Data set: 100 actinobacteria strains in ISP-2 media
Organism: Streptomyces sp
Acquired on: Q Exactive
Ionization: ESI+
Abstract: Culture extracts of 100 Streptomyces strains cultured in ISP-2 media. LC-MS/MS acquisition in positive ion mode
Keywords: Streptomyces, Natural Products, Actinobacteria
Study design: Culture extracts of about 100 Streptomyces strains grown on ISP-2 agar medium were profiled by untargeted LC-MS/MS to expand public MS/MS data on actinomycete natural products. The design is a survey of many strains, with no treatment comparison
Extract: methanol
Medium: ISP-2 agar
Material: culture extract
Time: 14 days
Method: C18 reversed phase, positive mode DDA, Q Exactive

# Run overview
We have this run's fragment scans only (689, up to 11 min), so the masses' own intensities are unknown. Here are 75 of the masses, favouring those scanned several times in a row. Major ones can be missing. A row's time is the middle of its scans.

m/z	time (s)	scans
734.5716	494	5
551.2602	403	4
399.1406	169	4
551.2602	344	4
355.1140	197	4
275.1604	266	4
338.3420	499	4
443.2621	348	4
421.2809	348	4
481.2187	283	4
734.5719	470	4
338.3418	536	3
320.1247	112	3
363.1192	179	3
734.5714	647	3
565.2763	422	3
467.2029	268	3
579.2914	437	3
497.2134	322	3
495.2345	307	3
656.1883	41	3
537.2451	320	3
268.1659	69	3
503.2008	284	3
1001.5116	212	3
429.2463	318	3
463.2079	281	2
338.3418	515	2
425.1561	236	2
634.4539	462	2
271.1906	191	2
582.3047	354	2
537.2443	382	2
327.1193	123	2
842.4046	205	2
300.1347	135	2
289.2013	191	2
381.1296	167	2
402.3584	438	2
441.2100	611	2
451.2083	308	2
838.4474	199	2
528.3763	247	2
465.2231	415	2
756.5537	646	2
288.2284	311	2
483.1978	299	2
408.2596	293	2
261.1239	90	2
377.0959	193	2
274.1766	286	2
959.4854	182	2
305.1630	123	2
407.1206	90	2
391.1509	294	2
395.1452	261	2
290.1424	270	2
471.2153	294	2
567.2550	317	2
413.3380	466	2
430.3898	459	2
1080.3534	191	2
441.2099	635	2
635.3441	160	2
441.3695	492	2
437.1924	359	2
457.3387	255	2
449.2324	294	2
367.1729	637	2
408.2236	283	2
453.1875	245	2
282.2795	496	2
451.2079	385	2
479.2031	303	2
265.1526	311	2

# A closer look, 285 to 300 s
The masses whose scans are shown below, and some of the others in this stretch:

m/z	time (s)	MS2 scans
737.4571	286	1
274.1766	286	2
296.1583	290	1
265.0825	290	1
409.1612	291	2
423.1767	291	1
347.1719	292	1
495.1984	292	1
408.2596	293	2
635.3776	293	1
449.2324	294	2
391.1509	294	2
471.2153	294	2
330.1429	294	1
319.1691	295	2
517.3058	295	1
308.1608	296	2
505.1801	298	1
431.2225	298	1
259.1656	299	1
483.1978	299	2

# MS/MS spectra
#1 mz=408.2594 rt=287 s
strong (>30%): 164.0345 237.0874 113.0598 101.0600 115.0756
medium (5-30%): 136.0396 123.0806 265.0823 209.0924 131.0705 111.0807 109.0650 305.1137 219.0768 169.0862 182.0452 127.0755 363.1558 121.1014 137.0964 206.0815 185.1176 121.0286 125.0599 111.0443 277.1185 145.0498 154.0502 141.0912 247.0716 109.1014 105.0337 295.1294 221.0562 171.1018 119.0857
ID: Best ion formula, uncertain: C19H38NO8+. This scan alone may not settle the call. Estimated probability 0.76.
Peak assignments: 101.0600 C5H9O2+; 105.0337 C7H5O+; 109.0650 C7H9O+; 109.1014 C8H13+; 111.0443 C6H7O2+; 111.0807 C7H11O+; 113.0598 C6H9O2+; 115.0756 C6H11O2+; 119.0857 C9H11+; 121.0286 C7H5O2+; 121.1014 C9H13+; 123.0806 C8H11O+; 125.0599 C7H9O2+; 127.0755 C7H11O2+; 131.0705 C6H11O3+; 137.0964 C9H13O+; 141.0912 C8H13O2+; 145.0498 C6H9O4+; 154.0502 C7H8NO3+; 164.0345 C8H6NO3+; 169.0862 C9H13O3+; 171.1018 C9H15O3+; 182.0452 C8H8NO4+; 185.1176 C10H17O3+; 206.0815 C11H12NO3+

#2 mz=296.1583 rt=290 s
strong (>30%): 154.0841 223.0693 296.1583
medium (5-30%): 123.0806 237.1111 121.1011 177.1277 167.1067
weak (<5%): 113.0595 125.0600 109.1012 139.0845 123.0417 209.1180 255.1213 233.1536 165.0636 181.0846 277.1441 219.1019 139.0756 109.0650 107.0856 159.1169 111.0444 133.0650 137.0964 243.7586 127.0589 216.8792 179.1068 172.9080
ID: Best ion formula, uncertain: C12H23N3NaO4+. Estimated probability 0.63.
Peak assignments: 109.1012 C8H13+; 113.0595 C6H9O2+; 121.1011 C9H13+; 123.0417 C5H8NaO2+; 123.0806 C8H11O+; 125.0600 C7H9O2+; 139.0845 C5H12N2NaO+; 154.0841 C6H13NNaO2+; 167.1067 C10H15O2+; 223.0693 C8H12N2NaO4+ (C4H11N lost); 237.1111 C11H18NaO4+ (CH5N3 lost); 296.1583 C12H23N3NaO4+ precursor

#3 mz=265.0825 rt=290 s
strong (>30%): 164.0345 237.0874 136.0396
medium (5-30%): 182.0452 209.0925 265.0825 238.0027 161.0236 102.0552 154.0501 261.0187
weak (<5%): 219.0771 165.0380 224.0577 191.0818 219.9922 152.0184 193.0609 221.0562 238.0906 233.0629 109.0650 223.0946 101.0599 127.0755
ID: The ion is C12H13N2O5+. Estimated probability 1.00.
Peak assignments: 102.0552 C4H8NO2+; 136.0396 C7H6NO2+; 154.0501 C7H8NO3+; 161.0236 C9H5O3+; 164.0345 C8H6NO3+; 182.0452 C8H8NO4+ (C4H5NO lost); 209.0925 C10H13N2O3+ (C2O2 lost); 219.0771 C11H11N2O3+ (CH2O2 lost); 237.0874 C11H13N2O4+ (CO lost); 265.0825 C12H13N2O5+ precursor

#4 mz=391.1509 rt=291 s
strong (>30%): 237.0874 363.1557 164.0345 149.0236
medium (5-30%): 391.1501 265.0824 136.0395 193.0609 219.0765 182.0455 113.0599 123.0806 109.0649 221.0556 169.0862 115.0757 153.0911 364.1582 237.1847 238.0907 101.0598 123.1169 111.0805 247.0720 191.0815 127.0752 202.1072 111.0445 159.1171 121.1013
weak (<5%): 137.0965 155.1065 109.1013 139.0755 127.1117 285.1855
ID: Best ion formula, uncertain: C19H23N2O7+. Estimated probability 0.82.
Peak assignments: 101.0598 C5H9O2+; 109.0649 C7H9O+; 109.1013 C8H13+; 111.0445 C6H7O2+; 111.0805 C7H11O+; 113.0599 C6H9O2+; 115.0757 C6H11O2+; 121.1013 C9H13+; 123.0806 C8H11O+; 123.1169 C9H15+; 127.0752 C7H11O2+; 127.1117 C8H15O+; 136.0395 C7H6NO2+; 137.0965 C9H13O+; 139.0755 C8H11O2+; 149.0236 C8H5O3+; 153.0911 C9H13O2+; 155.1065 C9H15O2+; 159.1171 C12H15+; 164.0345 C8H6NO3+; 169.0862 C9H13O3+; 182.0455 C8H8NO4+; 191.0815 C10H11N2O2+; 193.0609 C9H9N2O3+; 202.1072 C9H16NO4+; 219.0765 C11H11N2O3+; 221.0556 C10H9N2O4+; 237.0874 C11H13N2O4+; 247.0720 C12H11N2O4+; 265.0824 C12H13N2O5+; 363.1557 C18H23N2O6+ (CO lost); 391.1501 C19H23N2O7+ precursor

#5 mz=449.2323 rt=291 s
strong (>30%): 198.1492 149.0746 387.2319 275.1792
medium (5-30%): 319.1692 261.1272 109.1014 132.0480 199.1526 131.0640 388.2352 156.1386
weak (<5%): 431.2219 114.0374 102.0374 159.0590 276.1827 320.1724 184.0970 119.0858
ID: Likely formula C20H36N2O7S ([M+H]+, ion C20H37N2O7S+). Estimated probability 0.99. Class: Carboxylic acids and derivatives.
Peak assignments: 102.0374 C4H8NS+; 109.1014 C8H13+; 114.0374 C5H8NS+; 131.0640 C5H11N2S+; 132.0480 C5H10NOS+; 149.0746 C5H13N2OS+; 156.1386 C9H18NO+; 159.0590 C6H11N2OS+; 198.1492 C11H20NO2+; 261.1272 C11H21N2O3S+; 275.1792 C13H27N2O2S+; 319.1692 C14H27N2O4S+; 387.2319 C19H35N2O4S+ (CH2O3 lost); 431.2219 C20H35N2O6S+ (H2O lost)

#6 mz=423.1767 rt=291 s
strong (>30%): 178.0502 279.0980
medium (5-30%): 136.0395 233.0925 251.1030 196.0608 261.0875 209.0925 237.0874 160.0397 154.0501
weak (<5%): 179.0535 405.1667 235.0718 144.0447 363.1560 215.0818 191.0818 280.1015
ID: Ranked ion formulas (unconfirmed): C20H27N2O8+ 0.81. Top candidate: [M+H]+ of C20H26N2O8. Under C20H27N2O8+: fragments: 405.1667 C20H25N2O7+, 279.0980 C13H15N2O5+, 261.0875 C13H13N2O4+, 251.1030 C12H15N2O4+, 237.0874 C11H13N2O4+, 235.0718 C11H11N2O4+, 233.0925 C12H13N2O3+, 209.0925 C10H13N2O3+, 196.0608 C9H10NO4+, 178.0502 C9H8NO3+, 160.0397 C9H6NO2+, 154.0501 C7H8NO3+, 136.0395 C7H6NO2+.

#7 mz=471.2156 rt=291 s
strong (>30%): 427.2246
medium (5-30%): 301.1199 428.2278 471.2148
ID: Elutes with scan 5, and the two masses fit one molecule, C20H36N2O7S, as [M+H]+ there and [M+Na]+ here. That would make the ion C20H36N2NaO7S+.
Peak assignments: 301.1199 C11H22N2NaO4S+; 427.2246 C19H36N2NaO5S+ (CO2 lost); 471.2148 C20H36N2NaO7S+ precursor

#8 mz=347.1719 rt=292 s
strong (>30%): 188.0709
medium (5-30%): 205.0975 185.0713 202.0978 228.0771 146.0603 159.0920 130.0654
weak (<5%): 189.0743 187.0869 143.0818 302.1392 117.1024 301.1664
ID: Likely CC(N)C(=O)NC(C)C(=O)NC(Cc1c[nH]c2ccccc12)C(=O)O or a close isomer (C17H22N4O4, [M+H]+). Estimated probability 0.71.
Peak assignments: 130.0654 C9H8N+; 146.0603 C9H8NO+; 159.0920 C10H11N2+; 185.0713 C11H9N2O+; 187.0869 C11H11N2O+; 188.0709 C11H10NO2+; 202.0978 C11H12N3O+; 205.0975 C11H13N2O2+; 228.0771 C12H10N3O2+

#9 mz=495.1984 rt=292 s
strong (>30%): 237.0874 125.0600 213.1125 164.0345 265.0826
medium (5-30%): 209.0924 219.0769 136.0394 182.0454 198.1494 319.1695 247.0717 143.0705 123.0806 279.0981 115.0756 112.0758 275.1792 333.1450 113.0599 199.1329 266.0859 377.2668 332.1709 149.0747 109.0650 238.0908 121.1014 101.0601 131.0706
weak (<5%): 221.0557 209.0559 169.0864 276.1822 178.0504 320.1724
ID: Best ion formula, uncertain: C23H31N2O10+. Estimated probability 0.58. Class: Benzene and substituted derivatives.
Peak assignments: 101.0601 C5H9O2+; 109.0650 C7H9O+; 112.0758 C6H10NO+; 113.0599 C6H9O2+; 115.0756 C6H11O2+; 121.1014 C9H13+; 123.0806 C8H11O+; 125.0600 C7H9O2+; 131.0706 C6H11O3+; 136.0394 C7H6NO2+; 143.0705 C7H11O3+; 164.0345 C8H6NO3+; 169.0864 C9H13O3+; 178.0504 C9H8NO3+; 182.0454 C8H8NO4+; 198.1494 C11H20NO2+; 199.1329 C11H19O3+; 209.0559 C9H9N2O4+; 209.0924 C10H13N2O3+; 213.1125 C11H17O4+; 219.0769 C11H11N2O3+; 221.0557 C10H9N2O4+; 237.0874 C11H13N2O4+; 247.0717 C12H11N2O4+; 265.0826 C12H13N2O5+; 275.1792 C21H23+; 279.0981 C13H15N2O5+; 319.1695 C22H23O2+; 332.1709 C15H26NO7+; 333.1450 C17H21N2O5+

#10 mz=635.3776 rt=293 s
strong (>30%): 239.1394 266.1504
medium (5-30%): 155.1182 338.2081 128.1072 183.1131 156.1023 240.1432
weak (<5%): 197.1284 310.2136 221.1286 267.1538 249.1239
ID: Best ion formula, uncertain: C31H51N6O8+. Another ion of the same compound would help confirm this. Estimated probability 0.70.
Peak assignments: 128.1072 C7H14NO+; 155.1182 C8H15N2O+; 156.1023 C8H14NO2+; 183.1131 C9H15N2O2+; 239.1394 C12H19N2O3+; 266.1504 C13H20N3O3+; 338.2081 C17H28N3O4+

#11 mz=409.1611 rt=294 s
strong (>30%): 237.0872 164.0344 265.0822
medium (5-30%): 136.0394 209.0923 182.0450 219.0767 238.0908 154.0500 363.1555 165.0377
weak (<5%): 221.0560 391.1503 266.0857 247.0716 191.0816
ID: Likely formula C19H24N2O8 ([M+H]+, ion C19H25N2O8+). Estimated probability 0.99. Class: Benzene and substituted derivatives.
Possible structures for C19H24N2O8 [M+H]+ (probability): 0.56 CCC1C(=O)OC(C)C(NC(=O)c2cccc(NC=O)c2O)C(=O)OC(C)C1O; 0.03 CCC1OC(=O)C(NC(=O)c2cccc(NC=O)c2O)C(C)OC(=O)C(C)C1O (in silico); 0.41 something else
Peak assignments: 136.0394 C7H6NO2+; 154.0500 C7H8NO3+; 164.0344 C8H6NO3+; 182.0450 C8H8NO4+; 209.0923 C10H13N2O3+; 219.0767 C11H11N2O3+; 221.0560 C10H9N2O4+; 237.0872 C11H13N2O4+; 265.0822 C12H13N2O5+; 363.1555 C18H23N2O6+ (CH2O2 lost)

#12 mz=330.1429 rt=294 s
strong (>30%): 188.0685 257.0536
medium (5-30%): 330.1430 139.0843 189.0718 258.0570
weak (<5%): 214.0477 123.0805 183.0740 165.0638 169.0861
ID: Likely formula C15H21N3O4 ([M+Na]+, ion C15H21N3NaO4+). Estimated probability 0.77. Class: Carboxylic acids and derivatives. Another ion of the same compound would help confirm this.
Peak assignments: 139.0843 C5H12N2NaO+; 188.0685 C9H11NNaO2+; 214.0477 C10H9NNaO3+; 257.0536 C11H10N2NaO4+ (C4H11N lost); 330.1430 C15H21N3NaO4+ precursor

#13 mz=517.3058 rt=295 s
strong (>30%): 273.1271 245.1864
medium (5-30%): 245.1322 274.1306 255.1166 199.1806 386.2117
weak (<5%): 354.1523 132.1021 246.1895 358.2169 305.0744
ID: Best ion formula, uncertain: C24H45N4O6S+. Estimated probability 0.60.
Peak assignments: 199.1806 C11H23N2O+; 245.1864 C12H25N2O3+; 386.2117 C18H32N3O4S+

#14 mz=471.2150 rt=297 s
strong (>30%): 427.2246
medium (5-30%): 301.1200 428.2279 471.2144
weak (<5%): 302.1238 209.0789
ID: Comes out with scan 5, and the two masses fit one molecule, C20H36N2O7S, as [M+H]+ there and [M+Na]+ here. That would make the ion C20H36N2NaO7S+.
Peak assignments: 427.2246 C19H36N2NaO5S+ (CO2 lost); 471.2144 C20H36N2NaO7S+ precursor

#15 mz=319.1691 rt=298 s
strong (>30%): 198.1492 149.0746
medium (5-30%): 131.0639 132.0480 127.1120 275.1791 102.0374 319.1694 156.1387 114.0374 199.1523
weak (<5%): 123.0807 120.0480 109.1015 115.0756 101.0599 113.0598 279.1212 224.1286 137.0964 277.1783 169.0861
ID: Ranked ion formulas (unconfirmed): C14H27N2O4S+ 0.28. Precursor loses CO2 to 275.1791. By mass alone: 156.1387 C9H18NO+, 127.1120 C8H15O+.

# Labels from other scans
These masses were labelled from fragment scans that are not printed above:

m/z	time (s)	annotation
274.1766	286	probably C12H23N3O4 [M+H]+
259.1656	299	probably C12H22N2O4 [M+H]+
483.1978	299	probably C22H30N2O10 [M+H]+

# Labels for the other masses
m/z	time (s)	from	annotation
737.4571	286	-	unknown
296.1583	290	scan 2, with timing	probably [M+Na]+ of the molecule that gives 274.1766 (C12H23N3O4)
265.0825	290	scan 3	C12H13N2O5+
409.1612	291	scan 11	probably C19H24N2O8 [M+H]+
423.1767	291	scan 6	unknown
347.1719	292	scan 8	likely CC(N)C(=O)NC(C)C(=O)NC(Cc1c[nH]c2ccccc12)C(=O)O or an isomer, C17H22N4O4 [M+H]+
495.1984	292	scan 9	tentatively C23H31N2O10+
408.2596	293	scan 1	tentatively C19H38NO8+
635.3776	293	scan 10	tentatively C31H51N6O8+
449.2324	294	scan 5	probably C20H36N2O7S [M+H]+
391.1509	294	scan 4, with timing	probably [M+H-H2O]+ of the molecule that gives 409.1612 (C19H24N2O8)
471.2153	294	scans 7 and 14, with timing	probably [M+Na]+ of the molecule that gives 449.2324 (C20H36N2O7S)
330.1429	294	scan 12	probably C15H21N3O4 [M+Na]+
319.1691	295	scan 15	unknown
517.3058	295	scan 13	tentatively C24H45N4O6S+
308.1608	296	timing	probably [M+H]+ of the molecule that gives 330.1429 (C15H21N3O4)
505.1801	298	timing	probably [M+Na]+ of the molecule that gives 483.1978 (C22H30N2O10)
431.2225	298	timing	probably [M+H-H2O]+ of the molecule that gives 449.2324 (C20H36N2O7S)

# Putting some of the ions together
- At 286 s, 2 masses probably come from one molecule, C12H23N3O4: 274.1766 [M+H]+ and 296.1583 [M+Na]+.
- At 291 s, 2 masses probably come from one molecule, C19H24N2O8: 409.1612 [M+H]+ and 391.1509 [M+H-H2O]+.
- At 294 s, 3 masses probably come from one molecule, C20H36N2O7S: 449.2324 [M+H]+, 471.2153 [M+Na]+ and 431.2225 [M+H-H2O]+.
- At 294 s, 2 masses probably come from one molecule, C15H21N3O4: 330.1429 [M+Na]+ and 308.1608 [M+H]+.
- At 299 s, 2 masses probably come from one molecule, C22H30N2O10: 483.1978 [M+H]+ and 505.1801 [M+Na]+.